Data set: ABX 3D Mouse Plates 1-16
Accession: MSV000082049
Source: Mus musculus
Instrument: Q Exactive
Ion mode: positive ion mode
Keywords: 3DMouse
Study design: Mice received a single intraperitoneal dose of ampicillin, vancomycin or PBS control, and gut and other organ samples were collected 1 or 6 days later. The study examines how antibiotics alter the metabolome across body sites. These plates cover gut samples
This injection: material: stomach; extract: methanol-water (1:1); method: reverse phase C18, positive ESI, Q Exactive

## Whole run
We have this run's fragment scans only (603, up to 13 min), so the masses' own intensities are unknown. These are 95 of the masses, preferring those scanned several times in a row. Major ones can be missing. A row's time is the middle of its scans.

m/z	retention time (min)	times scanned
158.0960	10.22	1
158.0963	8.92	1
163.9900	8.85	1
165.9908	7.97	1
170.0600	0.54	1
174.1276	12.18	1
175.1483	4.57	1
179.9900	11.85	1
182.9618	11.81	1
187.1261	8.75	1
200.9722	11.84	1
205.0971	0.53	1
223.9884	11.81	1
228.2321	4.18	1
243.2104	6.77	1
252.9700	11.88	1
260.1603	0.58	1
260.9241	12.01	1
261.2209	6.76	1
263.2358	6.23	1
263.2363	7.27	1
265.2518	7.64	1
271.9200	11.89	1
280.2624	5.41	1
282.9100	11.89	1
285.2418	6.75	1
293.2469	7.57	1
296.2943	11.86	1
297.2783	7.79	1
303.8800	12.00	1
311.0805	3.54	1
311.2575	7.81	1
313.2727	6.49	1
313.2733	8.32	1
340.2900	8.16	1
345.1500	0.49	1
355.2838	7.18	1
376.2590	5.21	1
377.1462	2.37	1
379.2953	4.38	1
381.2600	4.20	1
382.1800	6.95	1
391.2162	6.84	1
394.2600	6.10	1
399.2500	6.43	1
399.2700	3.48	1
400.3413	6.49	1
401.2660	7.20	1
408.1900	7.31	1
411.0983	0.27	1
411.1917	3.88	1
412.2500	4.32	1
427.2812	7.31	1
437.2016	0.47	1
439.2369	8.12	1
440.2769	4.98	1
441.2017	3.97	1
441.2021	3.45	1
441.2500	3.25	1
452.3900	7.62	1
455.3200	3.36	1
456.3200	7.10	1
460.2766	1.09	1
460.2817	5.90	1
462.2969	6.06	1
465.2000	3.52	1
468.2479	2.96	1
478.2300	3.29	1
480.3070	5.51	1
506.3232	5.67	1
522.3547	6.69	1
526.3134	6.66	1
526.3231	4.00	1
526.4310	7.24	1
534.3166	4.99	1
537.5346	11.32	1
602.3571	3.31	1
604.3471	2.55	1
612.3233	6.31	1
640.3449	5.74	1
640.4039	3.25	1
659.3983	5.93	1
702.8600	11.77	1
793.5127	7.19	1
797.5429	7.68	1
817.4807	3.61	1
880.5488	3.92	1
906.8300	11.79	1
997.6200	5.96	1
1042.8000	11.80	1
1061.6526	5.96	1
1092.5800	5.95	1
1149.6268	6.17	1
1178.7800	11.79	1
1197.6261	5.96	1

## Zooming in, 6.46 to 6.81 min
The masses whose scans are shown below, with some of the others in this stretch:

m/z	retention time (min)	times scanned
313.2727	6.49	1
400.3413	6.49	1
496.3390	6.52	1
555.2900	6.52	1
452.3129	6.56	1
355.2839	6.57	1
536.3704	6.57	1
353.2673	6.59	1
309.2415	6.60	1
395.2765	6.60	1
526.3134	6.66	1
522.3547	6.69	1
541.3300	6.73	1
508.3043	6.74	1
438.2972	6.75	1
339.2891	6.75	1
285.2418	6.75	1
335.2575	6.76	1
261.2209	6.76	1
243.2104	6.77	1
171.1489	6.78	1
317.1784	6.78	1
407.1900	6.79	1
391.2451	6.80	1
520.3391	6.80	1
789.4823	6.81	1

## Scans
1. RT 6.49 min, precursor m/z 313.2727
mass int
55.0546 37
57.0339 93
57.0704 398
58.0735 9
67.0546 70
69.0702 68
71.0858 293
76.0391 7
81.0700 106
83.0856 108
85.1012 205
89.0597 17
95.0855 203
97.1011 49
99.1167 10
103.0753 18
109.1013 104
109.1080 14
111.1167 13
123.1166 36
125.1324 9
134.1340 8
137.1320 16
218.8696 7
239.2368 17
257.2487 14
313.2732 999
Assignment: The ion is C19H37O3+.
Peak assignments:
- m/z 55.0546 C4H7+
- m/z 57.0339 C3H5O+
- m/z 57.0704 C4H9+
- m/z 67.0546 C5H7+
- m/z 69.0702 C5H9+
- m/z 71.0858 C5H11+
- m/z 81.0700 C6H9+
- m/z 83.0856 C6H11+
- m/z 85.1012 C6H13+
- m/z 95.0855 C7H11+
- m/z 97.1011 C7H13+
- m/z 103.0753 C5H11O2+
- m/z 109.1013 C8H13+
- m/z 123.1166 C9H15+
- m/z 239.2368 C16H31O+
- m/z 313.2732 C19H37O3+ precursor

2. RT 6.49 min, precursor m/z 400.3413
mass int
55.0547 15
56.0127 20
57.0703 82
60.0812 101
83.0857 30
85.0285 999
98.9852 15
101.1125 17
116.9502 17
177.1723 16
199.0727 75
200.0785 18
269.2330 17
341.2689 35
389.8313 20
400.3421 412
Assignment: acylcarnitine; CAR 16:0; C23H45NO4; [M+H]+.
Peak assignments:
- m/z 57.0703 C4H9+
- m/z 60.0812 C3H10N+
- m/z 85.0285 C4H5O2+
- m/z 400.3421 C23H46NO4+ precursor

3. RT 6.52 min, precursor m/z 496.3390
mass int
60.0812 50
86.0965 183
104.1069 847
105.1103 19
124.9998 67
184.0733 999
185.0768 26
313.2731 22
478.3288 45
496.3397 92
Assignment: [M+H]+ of LPC 16:0, C24H50NO7P (rule-based lipid annotation).
Peak assignments:
- m/z 60.0812 C3H10N+
- m/z 86.0965 C5H12N+
- m/z 104.1069 C5H14NO+
- m/z 124.9998 C2H6O4P+
- m/z 184.0733 C5H15NO4P+
- m/z 478.3288 C24H49NO6P+
- m/z 496.3397 C24H51NO7P+ precursor

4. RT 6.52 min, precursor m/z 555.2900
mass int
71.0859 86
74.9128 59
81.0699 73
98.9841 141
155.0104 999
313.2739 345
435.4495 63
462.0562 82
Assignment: Tentatively the lipid LPI 16:0 (C25H49O12P, [M+H-H2O]+).
Peak assignments:
- m/z 71.0859 C5H11+
- m/z 81.0699 C6H9+
- m/z 98.9841 H4O4P+
- m/z 155.0104 C3H8O5P+
- m/z 313.2739 C19H37O3+

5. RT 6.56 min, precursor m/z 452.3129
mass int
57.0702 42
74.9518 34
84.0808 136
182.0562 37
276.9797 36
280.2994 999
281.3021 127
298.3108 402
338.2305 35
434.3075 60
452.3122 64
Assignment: Tentatively the lipid LPE O-17:1 (C22H46NO6P, [M+H]+).
Peak assignments:
- m/z 57.0702 C4H9+
- m/z 84.0808 C5H10N+
- m/z 280.2994 C19H38N+
- m/z 298.3108 C19H40NO+
- m/z 452.3122 C22H47NO6P+ precursor

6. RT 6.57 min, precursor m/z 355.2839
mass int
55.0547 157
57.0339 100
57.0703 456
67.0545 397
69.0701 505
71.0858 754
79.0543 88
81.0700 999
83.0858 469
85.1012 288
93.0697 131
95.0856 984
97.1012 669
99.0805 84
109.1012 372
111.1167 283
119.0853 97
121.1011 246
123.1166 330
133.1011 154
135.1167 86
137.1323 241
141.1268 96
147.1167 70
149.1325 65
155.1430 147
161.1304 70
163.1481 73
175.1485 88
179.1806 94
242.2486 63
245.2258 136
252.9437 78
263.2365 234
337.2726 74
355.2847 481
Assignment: The ion is C21H39O4+.
Peak assignments:
- m/z 55.0547 C4H7+
- m/z 57.0339 C3H5O+
- m/z 57.0703 C4H9+
- m/z 67.0545 C5H7+
- m/z 69.0701 C5H9+
- m/z 71.0858 C5H11+
- m/z 79.0543 C6H7+
- m/z 81.0700 C6H9+
- m/z 83.0858 C6H11+
- m/z 85.1012 C6H13+
- m/z 93.0697 C7H9+
- m/z 95.0856 C7H11+
- m/z 97.1012 C7H13+
- m/z 99.0805 C6H11O+
- m/z 109.1012 C8H13+
- m/z 111.1167 C8H15+
- m/z 119.0853 C9H11+
- m/z 121.1011 C9H13+
- m/z 123.1166 C9H15+
- m/z 133.1011 C10H13+
- m/z 135.1167 C10H15+
- m/z 137.1323 C10H17+
- m/z 141.1268 C9H17O+
- m/z 147.1167 C11H15+
- m/z 149.1325 C11H17+
- m/z 155.1430 C10H19O+
- m/z 163.1481 C12H19+
- m/z 175.1485 C13H19+
- m/z 245.2258 C18H29+
- m/z 263.2365 C18H31O+
- m/z 337.2726 C21H37O3+
- m/z 355.2847 C21H39O4+ precursor

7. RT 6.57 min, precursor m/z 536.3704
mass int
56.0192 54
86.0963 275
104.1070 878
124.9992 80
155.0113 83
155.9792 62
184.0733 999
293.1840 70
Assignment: Lipid: LPC 19:1 (C27H54NO7P, [M+H]+).
Peak assignments:
- m/z 86.0963 C5H12N+
- m/z 104.1070 C5H14NO+
- m/z 124.9992 C2H6O4P+
- m/z 155.0113 C3H8O5P+
- m/z 184.0733 C5H15NO4P+

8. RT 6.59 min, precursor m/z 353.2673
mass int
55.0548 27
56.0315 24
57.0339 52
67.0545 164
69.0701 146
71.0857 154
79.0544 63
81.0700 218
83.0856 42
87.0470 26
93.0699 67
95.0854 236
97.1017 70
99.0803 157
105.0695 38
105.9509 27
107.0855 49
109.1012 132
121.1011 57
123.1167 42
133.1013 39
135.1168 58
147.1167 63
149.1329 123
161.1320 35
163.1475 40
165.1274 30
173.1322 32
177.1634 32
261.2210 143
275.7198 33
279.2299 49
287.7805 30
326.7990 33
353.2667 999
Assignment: The ion is C21H37O4+.
Peak assignments:
- m/z 55.0548 C4H7+
- m/z 57.0339 C3H5O+
- m/z 67.0545 C5H7+
- m/z 69.0701 C5H9+
- m/z 71.0857 C5H11+
- m/z 79.0544 C6H7+
- m/z 81.0700 C6H9+
- m/z 83.0856 C6H11+
- m/z 93.0699 C7H9+
- m/z 95.0854 C7H11+
- m/z 97.1017 C7H13+
- m/z 99.0803 C6H11O+
- m/z 105.0695 C8H9+
- m/z 107.0855 C8H11+
- m/z 109.1012 C8H13+
- m/z 121.1011 C9H13+
- m/z 123.1167 C9H15+
- m/z 133.1013 C10H13+
- m/z 135.1168 C10H15+
- m/z 147.1167 C11H15+
- m/z 149.1329 C11H17+
- m/z 161.1320 C12H17+
- m/z 163.1475 C12H19+
- m/z 165.1274 C11H17O+
- m/z 173.1322 C13H17+
- m/z 177.1634 C13H21+
- m/z 261.2210 C18H29O+
- m/z 353.2667 C21H37O4+ precursor

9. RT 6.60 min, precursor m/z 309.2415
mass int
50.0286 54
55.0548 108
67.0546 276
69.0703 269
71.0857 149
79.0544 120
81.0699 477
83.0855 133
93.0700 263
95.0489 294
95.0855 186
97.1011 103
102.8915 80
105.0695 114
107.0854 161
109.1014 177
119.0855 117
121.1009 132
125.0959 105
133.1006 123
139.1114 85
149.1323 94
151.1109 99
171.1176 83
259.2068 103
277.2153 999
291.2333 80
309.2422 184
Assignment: Tentatively the lipid FA 18:3;O methyl ester (C19H32O3, [M+H]+).
Peak assignments:
- m/z 55.0548 C4H7+
- m/z 67.0546 C5H7+
- m/z 69.0703 C5H9+
- m/z 71.0857 C5H11+
- m/z 79.0544 C6H7+
- m/z 81.0699 C6H9+
- m/z 83.0855 C6H11+
- m/z 93.0700 C7H9+
- m/z 95.0489 C6H7O+
- m/z 95.0855 C7H11+
- m/z 97.1011 C7H13+
- m/z 105.0695 C8H9+
- m/z 107.0854 C8H11+
- m/z 109.1014 C8H13+
- m/z 119.0855 C9H11+
- m/z 121.1009 C9H13+
- m/z 125.0959 C8H13O+
- m/z 133.1006 C10H13+
- m/z 139.1114 C9H15O+
- m/z 149.1323 C11H17+
- m/z 151.1109 C10H15O+
- m/z 259.2068 C18H27O+
- m/z 277.2153 C18H29O2+
- m/z 291.2333 C19H31O2+
- m/z 309.2422 C19H33O3+ precursor

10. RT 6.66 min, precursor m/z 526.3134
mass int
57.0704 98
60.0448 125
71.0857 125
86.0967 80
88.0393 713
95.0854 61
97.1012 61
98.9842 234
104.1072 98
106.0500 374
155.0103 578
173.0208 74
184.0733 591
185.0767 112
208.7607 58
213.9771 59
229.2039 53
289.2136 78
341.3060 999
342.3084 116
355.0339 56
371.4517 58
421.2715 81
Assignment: Tentatively the lipid LPS 18:0 (C24H48NO9P, [M+H]+).
Peak assignments:
- m/z 57.0704 C4H9+
- m/z 60.0448 C2H6NO+
- m/z 71.0857 C5H11+
- m/z 86.0967 C5H12N+
- m/z 88.0393 C3H6NO2+
- m/z 95.0854 C7H11+
- m/z 97.1012 C7H13+
- m/z 98.9842 H4O4P+
- m/z 104.1072 C5H14NO+
- m/z 106.0500 C3H8NO3+
- m/z 155.0103 C3H8O5P+
- m/z 173.0208 C3H10O6P+
- m/z 184.0733 C5H15NO4P+
- m/z 341.3060 C21H41O3+
- m/z 421.2715 C21H42O6P+

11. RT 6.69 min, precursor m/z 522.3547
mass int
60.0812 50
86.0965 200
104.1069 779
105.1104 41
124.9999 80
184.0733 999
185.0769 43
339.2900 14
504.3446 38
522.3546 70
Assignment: LPC 18:1, C26H52NO7P, [M+H]+; lysophosphatidylcholine by its class-specific fragments. The chain is known only by its carbons and double bonds.
Peak assignments:
- m/z 60.0812 C3H10N+
- m/z 86.0965 C5H12N+
- m/z 104.1069 C5H14NO+
- m/z 124.9999 C2H6O4P+
- m/z 184.0733 C5H15NO4P+
- m/z 522.3546 C26H53NO7P+ precursor

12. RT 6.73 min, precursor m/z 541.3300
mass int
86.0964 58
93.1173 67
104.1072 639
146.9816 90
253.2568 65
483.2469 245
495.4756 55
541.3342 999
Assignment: Low-mass fragments fit 104.1072 C5H14NO+, 86.0964 C5H12N+. No formula scored well. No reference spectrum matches.

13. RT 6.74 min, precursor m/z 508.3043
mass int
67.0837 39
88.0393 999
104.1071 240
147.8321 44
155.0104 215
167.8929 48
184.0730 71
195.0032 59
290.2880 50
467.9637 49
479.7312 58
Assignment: Elutes with scan 10, and together they fit one molecule, C24H48NO9P, as [M+H]+ there and [M+H-H2O]+ here. The ion is then C24H47NO8P+.
Peak assignments:
- m/z 88.0393 C3H6NO2+
- m/z 104.1071 C5H14NO+
- m/z 155.0104 C3H8O5P+
- m/z 184.0730 C5H15NO4P+

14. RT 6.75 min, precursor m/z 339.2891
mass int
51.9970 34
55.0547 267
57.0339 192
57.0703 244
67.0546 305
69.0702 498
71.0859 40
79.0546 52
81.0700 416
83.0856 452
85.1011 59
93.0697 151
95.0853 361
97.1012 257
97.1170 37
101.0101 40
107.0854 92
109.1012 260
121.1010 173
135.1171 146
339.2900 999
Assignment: C21H39O3+; most likely C21H40O4 as [M+H-H2O]+. No structure assigned.
Peak assignments:
- m/z 55.0547 C4H7+
- m/z 57.0339 C3H5O+
- m/z 57.0703 C4H9+
- m/z 67.0546 C5H7+
- m/z 69.0702 C5H9+
- m/z 71.0859 C5H11+
- m/z 79.0546 C6H7+
- m/z 81.0700 C6H9+
- m/z 83.0856 C6H11+
- m/z 85.1011 C6H13+
- m/z 93.0697 C7H9+
- m/z 95.0853 C7H11+
- m/z 97.1012 C7H13+
- m/z 107.0854 C8H11+
- m/z 109.1012 C8H13+
- m/z 121.1010 C9H13+
- m/z 135.1171 C10H15+
- m/z 339.2900 C21H39O3+ precursor

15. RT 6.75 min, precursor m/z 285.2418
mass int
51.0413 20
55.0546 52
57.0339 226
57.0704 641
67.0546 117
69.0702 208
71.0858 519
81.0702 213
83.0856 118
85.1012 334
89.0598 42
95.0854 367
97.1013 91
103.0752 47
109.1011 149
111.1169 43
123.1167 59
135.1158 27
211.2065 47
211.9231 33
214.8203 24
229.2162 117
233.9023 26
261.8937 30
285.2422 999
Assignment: C17H34O4, seen as [M+H-H2O]+: MG 14:0.
Peak assignments:
- m/z 55.0546 C4H7+
- m/z 57.0339 C3H5O+
- m/z 57.0704 C4H9+
- m/z 67.0546 C5H7+
- m/z 69.0702 C5H9+
- m/z 71.0858 C5H11+
- m/z 81.0702 C6H9+
- m/z 83.0856 C6H11+
- m/z 85.1012 C6H13+
- m/z 95.0854 C7H11+
- m/z 97.1013 C7H13+
- m/z 103.0752 C5H11O2+
- m/z 109.1011 C8H13+
- m/z 111.1169 C8H15+
- m/z 123.1167 C9H15+
- m/z 211.2065 C14H27O+
- m/z 229.2162 C14H29O2+
- m/z 285.2422 C17H33O3+ precursor

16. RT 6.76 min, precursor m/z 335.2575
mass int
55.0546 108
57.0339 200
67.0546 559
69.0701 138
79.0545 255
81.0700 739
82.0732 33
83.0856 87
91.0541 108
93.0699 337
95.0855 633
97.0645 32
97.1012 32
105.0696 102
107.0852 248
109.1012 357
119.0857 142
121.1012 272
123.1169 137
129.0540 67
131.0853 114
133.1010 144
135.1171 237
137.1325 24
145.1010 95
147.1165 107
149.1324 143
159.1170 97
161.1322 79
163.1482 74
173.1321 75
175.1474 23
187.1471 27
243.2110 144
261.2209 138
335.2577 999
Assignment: The ion is C21H35O3+.
Peak assignments:
- m/z 55.0546 C4H7+
- m/z 57.0339 C3H5O+
- m/z 67.0546 C5H7+
- m/z 69.0701 C5H9+
- m/z 79.0545 C6H7+
- m/z 81.0700 C6H9+
- m/z 83.0856 C6H11+
- m/z 91.0541 C7H7+
- m/z 93.0699 C7H9+
- m/z 95.0855 C7H11+
- m/z 97.0645 C6H9O+
- m/z 97.1012 C7H13+
- m/z 105.0696 C8H9+
- m/z 107.0852 C8H11+
- m/z 109.1012 C8H13+
- m/z 119.0857 C9H11+
- m/z 121.1012 C9H13+
- m/z 123.1169 C9H15+
- m/z 129.0540 C6H9O3+
- m/z 131.0853 C10H11+
- m/z 133.1010 C10H13+
- m/z 135.1171 C10H15+
- m/z 145.1010 C11H13+
- m/z 147.1165 C11H15+
- m/z 149.1324 C11H17+
- m/z 159.1170 C12H15+
- m/z 161.1322 C12H17+
- m/z 163.1482 C12H19+
- m/z 173.1321 C13H17+
- m/z 243.2110 C18H27+
- m/z 261.2209 C18H29O+
- m/z 335.2577 C21H35O3+ precursor

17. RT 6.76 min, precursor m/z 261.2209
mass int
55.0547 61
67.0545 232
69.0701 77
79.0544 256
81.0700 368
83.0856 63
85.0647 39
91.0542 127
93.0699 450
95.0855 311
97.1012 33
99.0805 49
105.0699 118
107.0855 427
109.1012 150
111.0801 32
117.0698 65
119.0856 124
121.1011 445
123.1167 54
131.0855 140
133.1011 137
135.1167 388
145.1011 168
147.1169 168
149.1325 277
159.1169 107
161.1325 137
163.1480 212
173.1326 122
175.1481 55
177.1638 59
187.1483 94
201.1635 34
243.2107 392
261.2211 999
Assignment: The ion is C18H29O+.
Peak assignments:
- m/z 55.0547 C4H7+
- m/z 67.0545 C5H7+
- m/z 69.0701 C5H9+
- m/z 79.0544 C6H7+
- m/z 81.0700 C6H9+
- m/z 83.0856 C6H11+
- m/z 85.0647 C5H9O+
- m/z 91.0542 C7H7+
- m/z 93.0699 C7H9+
- m/z 95.0855 C7H11+
- m/z 97.1012 C7H13+
- m/z 99.0805 C6H11O+
- m/z 105.0699 C8H9+
- m/z 107.0855 C8H11+
- m/z 109.1012 C8H13+
- m/z 111.0801 C7H11O+
- m/z 117.0698 C9H9+
- m/z 119.0856 C9H11+
- m/z 121.1011 C9H13+
- m/z 123.1167 C9H15+
- m/z 131.0855 C10H11+
- m/z 133.1011 C10H13+
- m/z 135.1167 C10H15+
- m/z 145.1011 C11H13+
- m/z 147.1169 C11H15+
- m/z 149.1325 C11H17+
- m/z 159.1169 C12H15+
- m/z 161.1325 C12H17+
- m/z 163.1480 C12H19+
- m/z 173.1326 C13H17+
- m/z 175.1481 C13H19+
- m/z 177.1638 C13H21+
- m/z 187.1483 C14H19+
- m/z 201.1635 C15H21+
- m/z 243.2107 C18H27+
- m/z 261.2211 C18H29O+ precursor

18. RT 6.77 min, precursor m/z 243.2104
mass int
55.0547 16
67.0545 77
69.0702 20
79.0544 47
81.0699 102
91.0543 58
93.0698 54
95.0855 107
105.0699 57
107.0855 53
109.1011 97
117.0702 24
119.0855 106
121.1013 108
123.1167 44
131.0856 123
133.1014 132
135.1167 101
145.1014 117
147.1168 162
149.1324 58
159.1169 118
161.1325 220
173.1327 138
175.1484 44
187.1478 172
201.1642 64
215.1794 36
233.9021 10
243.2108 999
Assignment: The ion is C18H27+.
Peak assignments:
- m/z 55.0547 C4H7+
- m/z 67.0545 C5H7+
- m/z 69.0702 C5H9+
- m/z 79.0544 C6H7+
- m/z 81.0699 C6H9+
- m/z 91.0543 C7H7+
- m/z 93.0698 C7H9+
- m/z 95.0855 C7H11+
- m/z 105.0699 C8H9+
- m/z 107.0855 C8H11+
- m/z 109.1011 C8H13+
- m/z 117.0702 C9H9+
- m/z 119.0855 C9H11+
- m/z 121.1013 C9H13+
- m/z 123.1167 C9H15+
- m/z 131.0856 C10H11+
- m/z 133.1014 C10H13+
- m/z 135.1167 C10H15+
- m/z 145.1014 C11H13+
- m/z 147.1168 C11H15+
- m/z 149.1324 C11H17+
- m/z 159.1169 C12H15+
- m/z 161.1325 C12H17+
- m/z 173.1327 C13H17+
- m/z 175.1484 C13H19+
- m/z 187.1478 C14H19+
- m/z 201.1642 C15H21+
- m/z 215.1794 C16H23+
- m/z 243.2108 C18H27+ precursor

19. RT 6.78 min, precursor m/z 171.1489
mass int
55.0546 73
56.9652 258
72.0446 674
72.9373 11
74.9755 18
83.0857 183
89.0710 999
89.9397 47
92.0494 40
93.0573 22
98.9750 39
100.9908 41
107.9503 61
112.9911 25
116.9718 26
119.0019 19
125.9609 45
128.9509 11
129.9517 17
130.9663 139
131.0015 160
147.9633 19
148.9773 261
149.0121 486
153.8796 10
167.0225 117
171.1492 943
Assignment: C9H19N2O+; most likely C9H18N2O as [M+H]+. No structure assigned.
Peak assignments:
- m/z 55.0546 C4H7+
- m/z 72.0446 C3H6NO+
- m/z 83.0857 C6H11+
- m/z 89.0710 C3H9N2O+
- m/z 171.1492 C9H19N2O+ precursor
Chance of each structure for C9H18N2O [M+H]+:
- 0.26 3-Cyclohexyl-1,1-dimethylurea, CN(C)C(=O)NC1CCCCC1
- 0.74 none of these

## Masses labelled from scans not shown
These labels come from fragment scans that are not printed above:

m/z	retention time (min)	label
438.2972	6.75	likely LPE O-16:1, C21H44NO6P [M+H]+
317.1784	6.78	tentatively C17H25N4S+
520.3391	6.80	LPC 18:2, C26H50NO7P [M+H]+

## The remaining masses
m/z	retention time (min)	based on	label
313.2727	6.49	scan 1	C19H37O3+
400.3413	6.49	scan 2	CAR 16:0, C23H45NO4 [M+H]+
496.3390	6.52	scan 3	LPC 16:0, C24H50NO7P [M+H]+
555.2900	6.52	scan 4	tentatively LPI 16:0, C25H49O12P [M+H-H2O]+
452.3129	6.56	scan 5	tentatively LPE O-17:1, C22H46NO6P [M+H]+
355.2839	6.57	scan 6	C21H39O4+
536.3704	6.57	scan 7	LPC 19:1, C27H54NO7P [M+H]+
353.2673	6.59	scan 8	C21H37O4+
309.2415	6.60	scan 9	tentatively FA 18:3;O methyl ester, C19H32O3 [M+H]+
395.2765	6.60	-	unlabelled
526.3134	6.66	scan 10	tentatively LPS 18:0, C24H48NO9P [M+H]+
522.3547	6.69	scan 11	LPC 18:1, C26H52NO7P [M+H]+
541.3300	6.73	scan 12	unlabelled
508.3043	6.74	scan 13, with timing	probably [M+H-H2O]+ of the molecule that gives 526.3134 (tentatively LPS 18:0)
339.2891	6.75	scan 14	probably C21H40O4 [M+H-H2O]+
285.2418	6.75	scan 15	putatively MG 14:0, C17H34O4 [M+H-H2O]+
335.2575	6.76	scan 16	C21H35O3+
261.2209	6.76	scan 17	C18H29O+
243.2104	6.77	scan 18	C18H27+
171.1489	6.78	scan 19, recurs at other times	probably C9H18N2O [M+H]+ (perhaps background, or a peak's tail)
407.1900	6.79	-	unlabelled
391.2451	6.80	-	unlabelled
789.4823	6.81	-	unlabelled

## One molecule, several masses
- At 6.66 min, 2 masses probably come from one molecule, tentatively LPS 18:0 (C24H48NO9P): 526.3134 [M+H]+ and 508.3043 [M+H-H2O]+.